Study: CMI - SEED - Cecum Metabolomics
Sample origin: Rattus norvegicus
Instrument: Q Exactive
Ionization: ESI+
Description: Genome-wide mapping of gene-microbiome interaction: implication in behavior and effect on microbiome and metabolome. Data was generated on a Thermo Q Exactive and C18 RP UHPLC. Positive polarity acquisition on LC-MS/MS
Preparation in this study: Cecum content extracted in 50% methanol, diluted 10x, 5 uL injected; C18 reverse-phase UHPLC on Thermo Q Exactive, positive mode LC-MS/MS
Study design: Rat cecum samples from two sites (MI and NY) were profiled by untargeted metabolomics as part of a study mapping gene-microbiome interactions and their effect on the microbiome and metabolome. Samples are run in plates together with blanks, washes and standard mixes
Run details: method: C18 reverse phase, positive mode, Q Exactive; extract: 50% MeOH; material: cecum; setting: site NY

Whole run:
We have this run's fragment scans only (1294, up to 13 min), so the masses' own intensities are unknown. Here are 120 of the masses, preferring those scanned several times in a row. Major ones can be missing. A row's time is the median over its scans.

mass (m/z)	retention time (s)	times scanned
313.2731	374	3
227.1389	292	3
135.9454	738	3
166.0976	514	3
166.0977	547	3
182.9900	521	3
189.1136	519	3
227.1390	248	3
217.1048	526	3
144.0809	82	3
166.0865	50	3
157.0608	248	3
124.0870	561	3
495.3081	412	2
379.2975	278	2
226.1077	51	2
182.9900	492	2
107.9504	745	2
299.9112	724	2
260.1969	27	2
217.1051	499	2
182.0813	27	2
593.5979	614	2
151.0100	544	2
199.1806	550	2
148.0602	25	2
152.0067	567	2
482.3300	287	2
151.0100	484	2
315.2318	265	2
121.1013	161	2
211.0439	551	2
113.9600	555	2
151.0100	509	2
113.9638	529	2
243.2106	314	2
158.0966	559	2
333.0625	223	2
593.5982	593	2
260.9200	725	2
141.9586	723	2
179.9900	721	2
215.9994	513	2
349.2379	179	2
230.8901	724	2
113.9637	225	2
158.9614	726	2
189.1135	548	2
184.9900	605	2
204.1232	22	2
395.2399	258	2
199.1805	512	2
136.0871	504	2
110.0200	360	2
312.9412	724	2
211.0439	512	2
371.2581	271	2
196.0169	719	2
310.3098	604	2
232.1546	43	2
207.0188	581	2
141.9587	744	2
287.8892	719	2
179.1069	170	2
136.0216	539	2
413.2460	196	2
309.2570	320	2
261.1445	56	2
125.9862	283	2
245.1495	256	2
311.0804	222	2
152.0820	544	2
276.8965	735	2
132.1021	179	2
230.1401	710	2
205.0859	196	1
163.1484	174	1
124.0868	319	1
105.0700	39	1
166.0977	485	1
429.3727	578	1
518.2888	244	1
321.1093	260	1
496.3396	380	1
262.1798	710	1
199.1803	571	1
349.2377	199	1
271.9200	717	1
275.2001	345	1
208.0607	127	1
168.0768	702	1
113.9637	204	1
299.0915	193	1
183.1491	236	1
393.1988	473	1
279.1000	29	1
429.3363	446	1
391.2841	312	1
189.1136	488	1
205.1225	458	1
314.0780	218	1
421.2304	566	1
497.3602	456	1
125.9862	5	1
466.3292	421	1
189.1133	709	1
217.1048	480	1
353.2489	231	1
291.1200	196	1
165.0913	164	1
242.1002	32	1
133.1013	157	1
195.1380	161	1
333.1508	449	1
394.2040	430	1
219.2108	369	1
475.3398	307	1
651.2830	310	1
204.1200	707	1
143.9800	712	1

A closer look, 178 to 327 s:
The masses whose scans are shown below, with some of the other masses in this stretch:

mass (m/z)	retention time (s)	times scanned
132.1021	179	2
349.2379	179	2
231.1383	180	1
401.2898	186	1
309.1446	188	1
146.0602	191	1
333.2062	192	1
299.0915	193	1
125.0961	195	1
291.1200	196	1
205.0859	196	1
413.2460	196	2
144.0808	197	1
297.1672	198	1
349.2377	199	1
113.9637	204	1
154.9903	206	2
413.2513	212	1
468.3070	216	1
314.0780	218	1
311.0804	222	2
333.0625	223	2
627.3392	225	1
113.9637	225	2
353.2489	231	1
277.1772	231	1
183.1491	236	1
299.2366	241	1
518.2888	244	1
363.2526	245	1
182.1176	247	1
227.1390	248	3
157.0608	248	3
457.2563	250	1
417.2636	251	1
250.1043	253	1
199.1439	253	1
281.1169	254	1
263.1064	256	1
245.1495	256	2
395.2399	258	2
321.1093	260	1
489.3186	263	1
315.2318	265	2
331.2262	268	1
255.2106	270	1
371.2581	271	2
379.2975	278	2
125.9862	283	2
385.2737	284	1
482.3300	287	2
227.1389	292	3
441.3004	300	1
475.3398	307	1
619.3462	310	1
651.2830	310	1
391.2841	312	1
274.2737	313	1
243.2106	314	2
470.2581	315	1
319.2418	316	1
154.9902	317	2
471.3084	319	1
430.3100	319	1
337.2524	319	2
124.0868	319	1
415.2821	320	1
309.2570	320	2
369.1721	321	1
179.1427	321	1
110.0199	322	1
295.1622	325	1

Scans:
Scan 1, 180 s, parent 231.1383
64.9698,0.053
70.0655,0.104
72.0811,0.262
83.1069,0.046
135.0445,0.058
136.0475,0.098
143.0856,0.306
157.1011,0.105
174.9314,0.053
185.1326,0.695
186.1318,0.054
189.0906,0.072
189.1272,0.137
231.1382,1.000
Precursor loses C2H2O to 189.1272, C3H6 to 189.0906, CH2O2 to 185.1326. Low-mass fragments fit 157.1011 C12H13+, 143.0856 C11H11+, 72.0811 C4H10N+, 70.0655 C4H8N+. Commonly read as 70.0655 (proline immonium), though other structures fit.

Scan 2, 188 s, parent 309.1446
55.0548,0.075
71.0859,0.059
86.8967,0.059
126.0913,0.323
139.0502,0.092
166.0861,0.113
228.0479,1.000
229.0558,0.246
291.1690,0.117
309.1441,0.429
Composition C15H21N2O5+; not identified further. A better scan would help confirm this. Some main peaks are unassigned, so the spectrum may be mixed.

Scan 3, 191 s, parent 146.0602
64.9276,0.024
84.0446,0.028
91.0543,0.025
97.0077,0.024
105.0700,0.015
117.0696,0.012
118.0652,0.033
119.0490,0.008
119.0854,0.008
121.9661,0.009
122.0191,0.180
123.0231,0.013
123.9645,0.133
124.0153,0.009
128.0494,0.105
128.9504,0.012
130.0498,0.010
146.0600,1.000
Composition C9H8NO+; not identified further.

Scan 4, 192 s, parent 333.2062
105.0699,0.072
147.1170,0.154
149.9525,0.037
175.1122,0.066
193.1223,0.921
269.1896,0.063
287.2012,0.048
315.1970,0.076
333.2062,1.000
[M+H]+ of C20H28O4; a weak lead is Marrubiin, CC1CC2OC(=O)C3(C)CCCC(C)(C23)C1(O)CCc1ccoc1 or something close to it.
Structure candidates for C20H28O4 [M+H]+, most likely first: Marrubiin, CC1CC2OC(=O)C3(C)CCCC(C)(C23)C1(O)CCc1ccoc1: 0.49 | CC1CCC2C3(C)CCCC2(OC3=O)C1(C)CCC1=CC(=O)OC1: 0.23 | CC(=CC1CC(C)=CC(=O)O1)CCCC(C)C1=CC(=O)C(C)(C)O1: 0.04 | something else: 0.24
Assigned peaks: 333.2062 = C20H29O4+ precursor | 315.1970 = C20H27O3+ loss of H2O | 287.2012 = C19H27O2+ loss of CH2O2 | 269.1896 = C19H25O+ loss of CH2O2 + H2O | 193.1223 = C12H17O2+ | 175.1122 = C12H15O+ | 147.1170 = C11H15+ | 105.0699 = C8H9+

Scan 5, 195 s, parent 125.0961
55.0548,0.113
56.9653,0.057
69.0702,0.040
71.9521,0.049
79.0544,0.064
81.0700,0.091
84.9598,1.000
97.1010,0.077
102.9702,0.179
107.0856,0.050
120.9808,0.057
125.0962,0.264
Likely formula C8H12O ([M+H]+, ion C8H13O+). Some main peaks are unassigned, so the spectrum may be mixed.

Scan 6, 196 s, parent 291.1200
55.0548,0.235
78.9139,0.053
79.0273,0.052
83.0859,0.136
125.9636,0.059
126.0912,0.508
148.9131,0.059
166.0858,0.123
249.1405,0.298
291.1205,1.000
Best ion formula, uncertain: C14H20NaO5+. A better scan would help confirm this.

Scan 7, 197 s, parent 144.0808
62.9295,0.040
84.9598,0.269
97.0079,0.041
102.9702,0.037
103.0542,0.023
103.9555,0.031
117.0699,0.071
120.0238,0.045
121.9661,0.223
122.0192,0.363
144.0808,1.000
Composition C10H10N+; not identified further. May be an in-source fragment.

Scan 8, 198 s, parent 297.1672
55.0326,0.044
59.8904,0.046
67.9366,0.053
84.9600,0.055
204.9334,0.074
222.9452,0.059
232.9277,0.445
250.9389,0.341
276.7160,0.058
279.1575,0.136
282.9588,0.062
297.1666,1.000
Reads as inorganic or metal-containing ion.

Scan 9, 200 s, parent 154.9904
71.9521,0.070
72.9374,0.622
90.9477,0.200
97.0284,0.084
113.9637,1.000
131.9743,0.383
Reads as inorganic or metal-containing ion.

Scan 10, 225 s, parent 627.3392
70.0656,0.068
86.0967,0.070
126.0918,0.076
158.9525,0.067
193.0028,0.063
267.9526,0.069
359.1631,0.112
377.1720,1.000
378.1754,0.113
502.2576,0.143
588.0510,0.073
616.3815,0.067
Low-mass fragments fit 126.0918 C7H12NO+, 86.0967 C5H12N+, 70.0656 C4H8N+.

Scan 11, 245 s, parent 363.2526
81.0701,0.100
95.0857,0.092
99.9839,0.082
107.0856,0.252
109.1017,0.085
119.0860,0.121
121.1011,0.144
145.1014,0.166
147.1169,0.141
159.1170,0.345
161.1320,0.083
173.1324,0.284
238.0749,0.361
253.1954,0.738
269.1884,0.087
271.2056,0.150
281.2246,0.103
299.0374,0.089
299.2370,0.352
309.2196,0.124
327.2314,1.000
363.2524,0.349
Likely formula C22H34O4 ([M+H]+, ion C22H35O4+). Class: Steroids and steroid derivatives.
Structure candidates, most likely first: Dinorhyocholic acid, CC(C(=O)O)C1CCC2C3C(O)C(O)C4CC(O)CCC4(C)C3CCC12C as [M+H-H2O]+: 0.12 | CC1C(=O)OC2CC3C4CCC5CC(O)C(O)CC5(C)C4CCC3(C)C21 as [M+H]+: 0.09 | CC(C(=O)O)C1CCC2C3CCC4CC(O)CCC4(C)C3C(=O)CC12C as [M+H]+: 0.08 | Dinoravicholic acid, CC(C(=O)O)C1C(O)CC2C3C(O)CC4CC(O)CCC4(C)C3CCC21C as [M+H-H2O]+: 0.07 | something else: 0.64
Assigned peaks: 363.2524 = C22H35O4+ precursor | 327.2314 = C22H31O2+ loss of 2 H2O | 299.2370 = C21H31O+ loss of CH2O2 + H2O | 271.2056 = C19H27O+ loss of C3H8O3 | 253.1954 = C19H25+ | 173.1324 = C13H17+ | 161.1320 = C12H17+ | 159.1170 = C12H15+ | 147.1169 = C11H15+ | 145.1014 = C11H13+ | 121.1011 = C9H13+ | 119.0860 = C9H11+ | 109.1017 = C8H13+ | 107.0856 = C8H11+ | 95.0857 = C7H11+ | 81.0701 = C6H9+

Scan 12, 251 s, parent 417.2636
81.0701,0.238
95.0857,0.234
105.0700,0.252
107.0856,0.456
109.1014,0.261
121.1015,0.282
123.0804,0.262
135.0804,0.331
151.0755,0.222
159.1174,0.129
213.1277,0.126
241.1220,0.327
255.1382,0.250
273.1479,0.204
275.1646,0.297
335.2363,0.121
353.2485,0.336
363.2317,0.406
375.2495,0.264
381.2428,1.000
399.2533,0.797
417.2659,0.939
Composition C25H37O5+; not identified further.
Assigned peaks: 417.2659 = C25H37O5+ precursor | 399.2533 = C25H35O4+ loss of H2O | 381.2428 = C25H33O3+ loss of 2 H2O | 363.2317 = C25H31O2+ loss of 3 H2O | 353.2485 = C24H33O2+ loss of CH2O2 + H2O | 335.2363 = C24H31O+ | 275.1646 = C17H23O3+ | 273.1479 = C17H21O3+ | 255.1382 = C17H19O2+ | 241.1220 = C16H17O2+ | 213.1277 = C15H17O+ | 159.1174 = C12H15+ | 151.0755 = C9H11O2+ | 135.0804 = C9H11O+ | 123.0804 = C8H11O+ | 121.1015 = C9H13+ | 109.1014 = C8H13+ | 107.0856 = C8H11+ | 105.0700 = C8H9+ | 95.0857 = C7H11+ | 81.0701 = C6H9+

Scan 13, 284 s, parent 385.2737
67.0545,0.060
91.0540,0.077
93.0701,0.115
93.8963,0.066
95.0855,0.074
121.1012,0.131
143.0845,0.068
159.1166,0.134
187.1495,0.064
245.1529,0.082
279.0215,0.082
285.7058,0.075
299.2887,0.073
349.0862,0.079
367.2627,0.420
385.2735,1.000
Composition C25H37O3+; not identified further.
Assigned peaks: 385.2735 = C25H37O3+ precursor | 367.2627 = C25H35O2+ loss of H2O | 245.1529 = C16H21O2+ | 159.1166 = C12H15+ | 121.1012 = C9H13+ | 95.0855 = C7H11+ | 93.0701 = C7H9+ | 91.0540 = C7H7+ | 67.0545 = C5H7+

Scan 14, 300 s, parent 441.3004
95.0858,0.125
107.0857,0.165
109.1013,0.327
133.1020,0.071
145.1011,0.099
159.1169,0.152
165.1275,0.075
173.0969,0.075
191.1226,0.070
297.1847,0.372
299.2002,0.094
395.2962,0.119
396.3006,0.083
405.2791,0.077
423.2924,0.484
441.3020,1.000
Best ion formula, uncertain: C28H41O4+.
Assigned peaks: 441.3020 = C28H41O4+ precursor | 405.2791 = C28H37O2+ loss of 2 H2O | 396.3006 = C27H40O2+• | 395.2962 = C27H39O2+ loss of CH2O2 | 299.2002 = C20H27O2+ | 297.1847 = C20H25O2+ | 173.0969 = C12H13O+ | 165.1275 = C11H17O+ | 159.1169 = C12H15+ | 145.1011 = C11H13+ | 133.1020 = C10H13+ | 109.1013 = C8H13+ | 107.0857 = C8H11+ | 95.0858 = C7H11+

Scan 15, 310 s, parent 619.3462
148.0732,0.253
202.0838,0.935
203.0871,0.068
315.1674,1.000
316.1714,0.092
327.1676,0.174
[M+Na]+ of C33H48N4O6, probably Stercobilinogen, CCC1C(=O)NC(Cc2[nH]c(Cc3[nH]c(CC4NC(=O)C(C)C4CC)c(C)c3CCC(=O)O)c(CCC(=O)O)c2C)C1C.
Structure candidates for C33H48N4O6 [M+Na]+, most likely first: Stercobilinogen, CCC1C(=O)NC(Cc2[nH]c(Cc3[nH]c(CC4NC(=O)C(C)C4CC)c(C)c3CCC(=O)O)c(CCC(=O)O)c2C)C1C: 0.77 | something else: 0.23
Assigned peaks: 202.0838 = C10H13NNaO2+ | 148.0732 = C7H11NNaO+

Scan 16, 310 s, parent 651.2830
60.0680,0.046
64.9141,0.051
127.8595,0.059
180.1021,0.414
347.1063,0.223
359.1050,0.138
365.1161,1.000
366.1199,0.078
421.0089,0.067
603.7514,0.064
Ranked ion formulas (unconfirmed): C40H40N2NaO5+, score 0.41.

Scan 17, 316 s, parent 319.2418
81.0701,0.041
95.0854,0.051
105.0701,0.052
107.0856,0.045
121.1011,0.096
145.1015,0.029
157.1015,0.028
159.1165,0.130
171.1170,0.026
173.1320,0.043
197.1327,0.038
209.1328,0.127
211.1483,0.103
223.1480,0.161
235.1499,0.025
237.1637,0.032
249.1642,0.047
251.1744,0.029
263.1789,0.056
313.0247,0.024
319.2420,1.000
Best ion formula, uncertain: C24H31+.
Assigned peaks: 319.2420 = C24H31+ precursor | 263.1789 = C20H23+ loss of C4H8 | 249.1642 = C19H21+ loss of C5H10 | 237.1637 = C18H21+ loss of C6H10 | 223.1480 = C17H19+ loss of C7H12 | 211.1483 = C16H19+ | 209.1328 = C16H17+ | 197.1327 = C15H17+ | 173.1320 = C13H17+ | 171.1170 = C13H15+ | 159.1165 = C12H15+ | 157.1015 = C12H13+ | 145.1015 = C11H13+ | 121.1011 = C9H13+ | 107.0856 = C8H11+ | 105.0701 = C8H9+ | 95.0854 = C7H11+ | 81.0701 = C6H9+

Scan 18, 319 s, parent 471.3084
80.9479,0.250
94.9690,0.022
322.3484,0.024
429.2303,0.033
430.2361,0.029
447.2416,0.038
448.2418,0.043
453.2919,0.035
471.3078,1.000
Best ion formula, uncertain: C27H44NaO5+. A better scan would help confirm this.

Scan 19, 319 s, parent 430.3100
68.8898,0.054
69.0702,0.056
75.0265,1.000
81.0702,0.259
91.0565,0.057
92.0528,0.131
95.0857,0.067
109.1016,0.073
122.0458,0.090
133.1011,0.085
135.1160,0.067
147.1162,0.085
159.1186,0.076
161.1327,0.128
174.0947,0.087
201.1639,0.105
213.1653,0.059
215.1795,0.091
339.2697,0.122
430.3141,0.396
Low-mass fragments fit 161.1327 C12H17+, 147.1162 C11H15+, 133.1011 C10H13+, 109.1016 C8H13+, 95.0857 C7H11+, 81.0702 C6H9+, 69.0702 C5H9+.

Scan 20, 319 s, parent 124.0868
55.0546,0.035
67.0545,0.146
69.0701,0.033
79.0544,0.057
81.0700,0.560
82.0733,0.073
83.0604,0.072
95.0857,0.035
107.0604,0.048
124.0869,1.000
Composition C6H10N3+; not identified further.

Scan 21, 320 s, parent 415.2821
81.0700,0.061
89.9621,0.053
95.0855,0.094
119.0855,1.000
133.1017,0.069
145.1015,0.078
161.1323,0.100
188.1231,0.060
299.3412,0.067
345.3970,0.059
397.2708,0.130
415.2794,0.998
Precursor loses H2O to 397.2708. Ranked ion formulas (unconfirmed): C24H40NaO4+, score 0.71; C21H39N2O6+, score 0.18. Top candidate: [M+Na]+ of C24H40O4. Assuming C24H40NaO4+: assigned product ions: 397.2708 C24H38NaO3+, 161.1323 C12H17+, 145.1015 C11H13+, 133.1017 C10H13+, 119.0855 C9H11+, 95.0855 C7H11+, 81.0700 C6H9+.

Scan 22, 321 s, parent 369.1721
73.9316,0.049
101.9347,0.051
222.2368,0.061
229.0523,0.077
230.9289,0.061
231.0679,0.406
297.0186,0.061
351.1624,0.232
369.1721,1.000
Precursor loses H2O to 351.1624. Ranked ion formulas (unconfirmed): C19H29O5S+, score 0.59; C22H26ClN2O+, score 0.22. Top candidate: [M+H]+ of C19H28O5S. Assuming C19H29O5S+: peaks explained: 351.1624 C19H27O4S+, 231.0679 C10H15O4S+, 229.0523 C10H13O4S+.

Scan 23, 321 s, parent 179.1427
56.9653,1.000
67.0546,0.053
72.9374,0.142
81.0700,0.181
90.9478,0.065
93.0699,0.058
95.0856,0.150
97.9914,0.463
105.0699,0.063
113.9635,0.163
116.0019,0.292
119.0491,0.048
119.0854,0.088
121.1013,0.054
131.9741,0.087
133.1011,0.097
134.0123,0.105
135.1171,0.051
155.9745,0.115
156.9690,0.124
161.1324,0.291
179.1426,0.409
Composition C12H19O+; not identified further. Some main peaks are unassigned, so the spectrum may be mixed.

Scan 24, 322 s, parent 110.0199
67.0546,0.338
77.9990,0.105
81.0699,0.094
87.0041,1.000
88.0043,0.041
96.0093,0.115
No annotation.

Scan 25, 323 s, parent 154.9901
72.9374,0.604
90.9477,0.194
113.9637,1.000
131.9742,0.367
Reads as inorganic or metal-containing ion.

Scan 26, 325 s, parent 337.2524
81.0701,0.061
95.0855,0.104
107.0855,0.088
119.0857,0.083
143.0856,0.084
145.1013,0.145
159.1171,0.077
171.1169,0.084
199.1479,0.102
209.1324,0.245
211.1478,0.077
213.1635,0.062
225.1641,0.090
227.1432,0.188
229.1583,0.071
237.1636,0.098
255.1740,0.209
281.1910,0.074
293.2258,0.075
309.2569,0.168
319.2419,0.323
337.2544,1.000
Best ion formula, uncertain: C24H33O+. A better scan would help confirm this.
Assigned peaks: 337.2544 = C24H33O+ precursor | 319.2419 = C24H31+ loss of H2O | 309.2569 = C23H33+ loss of CO | 293.2258 = C22H29+ loss of C2H4O | 281.1910 = C20H25O+ loss of C4H8 | 255.1740 = C18H23O+ loss of C6H10 | 237.1636 = C18H21+ | 229.1583 = C16H21O+ | 227.1432 = C16H19O+ | 225.1641 = C17H21+ | 213.1635 = C16H21+ | 211.1478 = C16H19+ | 209.1324 = C16H17+ | 199.1479 = C15H19+ | 171.1169 = C13H15+ | 159.1171 = C12H15+ | 145.1013 = C11H13+ | 143.0856 = C11H11+ | 119.0857 = C9H11+ | 107.0855 = C8H11+ | 95.0855 = C7H11+ | 81.0701 = C6H9+

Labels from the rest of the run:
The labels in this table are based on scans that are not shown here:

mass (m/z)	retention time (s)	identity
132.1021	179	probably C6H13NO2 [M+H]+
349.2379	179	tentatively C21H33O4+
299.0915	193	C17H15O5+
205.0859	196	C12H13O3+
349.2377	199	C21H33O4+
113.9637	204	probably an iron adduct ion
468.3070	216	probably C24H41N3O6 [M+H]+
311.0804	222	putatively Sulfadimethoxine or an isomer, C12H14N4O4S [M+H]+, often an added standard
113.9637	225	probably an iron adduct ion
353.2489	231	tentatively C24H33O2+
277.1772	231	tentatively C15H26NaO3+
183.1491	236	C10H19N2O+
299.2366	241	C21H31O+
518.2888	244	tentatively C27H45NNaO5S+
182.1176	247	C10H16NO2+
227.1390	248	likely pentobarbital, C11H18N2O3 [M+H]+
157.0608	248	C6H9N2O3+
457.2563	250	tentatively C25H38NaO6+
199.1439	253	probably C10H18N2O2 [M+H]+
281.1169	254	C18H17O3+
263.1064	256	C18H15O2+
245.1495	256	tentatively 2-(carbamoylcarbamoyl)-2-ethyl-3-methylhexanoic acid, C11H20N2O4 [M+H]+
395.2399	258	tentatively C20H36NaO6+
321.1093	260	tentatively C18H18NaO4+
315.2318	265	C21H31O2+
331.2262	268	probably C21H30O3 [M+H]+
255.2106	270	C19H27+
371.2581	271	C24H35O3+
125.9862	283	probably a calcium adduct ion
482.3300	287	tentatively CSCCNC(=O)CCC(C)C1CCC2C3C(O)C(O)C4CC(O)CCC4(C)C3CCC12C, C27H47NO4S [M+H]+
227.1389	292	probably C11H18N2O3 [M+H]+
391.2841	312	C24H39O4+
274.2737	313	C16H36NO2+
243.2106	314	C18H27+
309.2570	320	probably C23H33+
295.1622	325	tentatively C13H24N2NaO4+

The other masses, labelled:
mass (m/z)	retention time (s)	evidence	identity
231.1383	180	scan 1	unassigned
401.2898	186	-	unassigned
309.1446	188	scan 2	probably C15H21N2O5+ (the spectrum may be mixed)
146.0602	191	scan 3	probably C9H8NO+
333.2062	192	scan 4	tentatively Marrubiin or an isomer, C20H28O4 [M+H]+
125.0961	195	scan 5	probably C8H12O [M+H]+ (the spectrum may be mixed)
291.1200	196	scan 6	tentatively C14H20NaO5+
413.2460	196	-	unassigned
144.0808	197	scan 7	probably C10H10N+
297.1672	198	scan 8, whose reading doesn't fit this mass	unassigned
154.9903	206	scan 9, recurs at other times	probably an inorganic or metal-containing ion (perhaps background, or a peak's tail)
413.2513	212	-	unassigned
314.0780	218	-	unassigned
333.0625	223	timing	probably [M+Na]+ of the molecule that gives 311.0804 (putatively Sulfadimethoxine or an isomer), often an added standard
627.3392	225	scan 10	unassigned
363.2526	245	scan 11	probably C22H34O4 [M+H]+
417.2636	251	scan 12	C25H37O5+
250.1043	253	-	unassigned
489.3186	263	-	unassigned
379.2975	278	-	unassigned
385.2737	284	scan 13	C25H37O3+
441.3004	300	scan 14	tentatively C28H41O4+
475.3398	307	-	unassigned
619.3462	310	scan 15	likely Stercobilinogen, C33H48N4O6 [M+Na]+
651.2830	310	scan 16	unassigned
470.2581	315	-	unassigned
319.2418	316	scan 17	tentatively C24H31+
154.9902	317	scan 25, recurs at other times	probably an inorganic or metal-containing ion (perhaps background, or a peak's tail)
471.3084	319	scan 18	tentatively C27H44NaO5+
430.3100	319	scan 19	unassigned
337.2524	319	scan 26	tentatively C24H33O+
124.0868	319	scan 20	probably C6H10N3+
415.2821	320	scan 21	unassigned
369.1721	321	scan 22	unassigned
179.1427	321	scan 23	probably C12H19O+ (the spectrum may be mixed)
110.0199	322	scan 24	unassigned

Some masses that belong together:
- At 222 s, 2 masses probably come from one molecule, putatively Sulfadimethoxine or an isomer (C12H14N4O4S), often an added standard: 311.0804 [M+H]+ and 333.0625 [M+Na]+.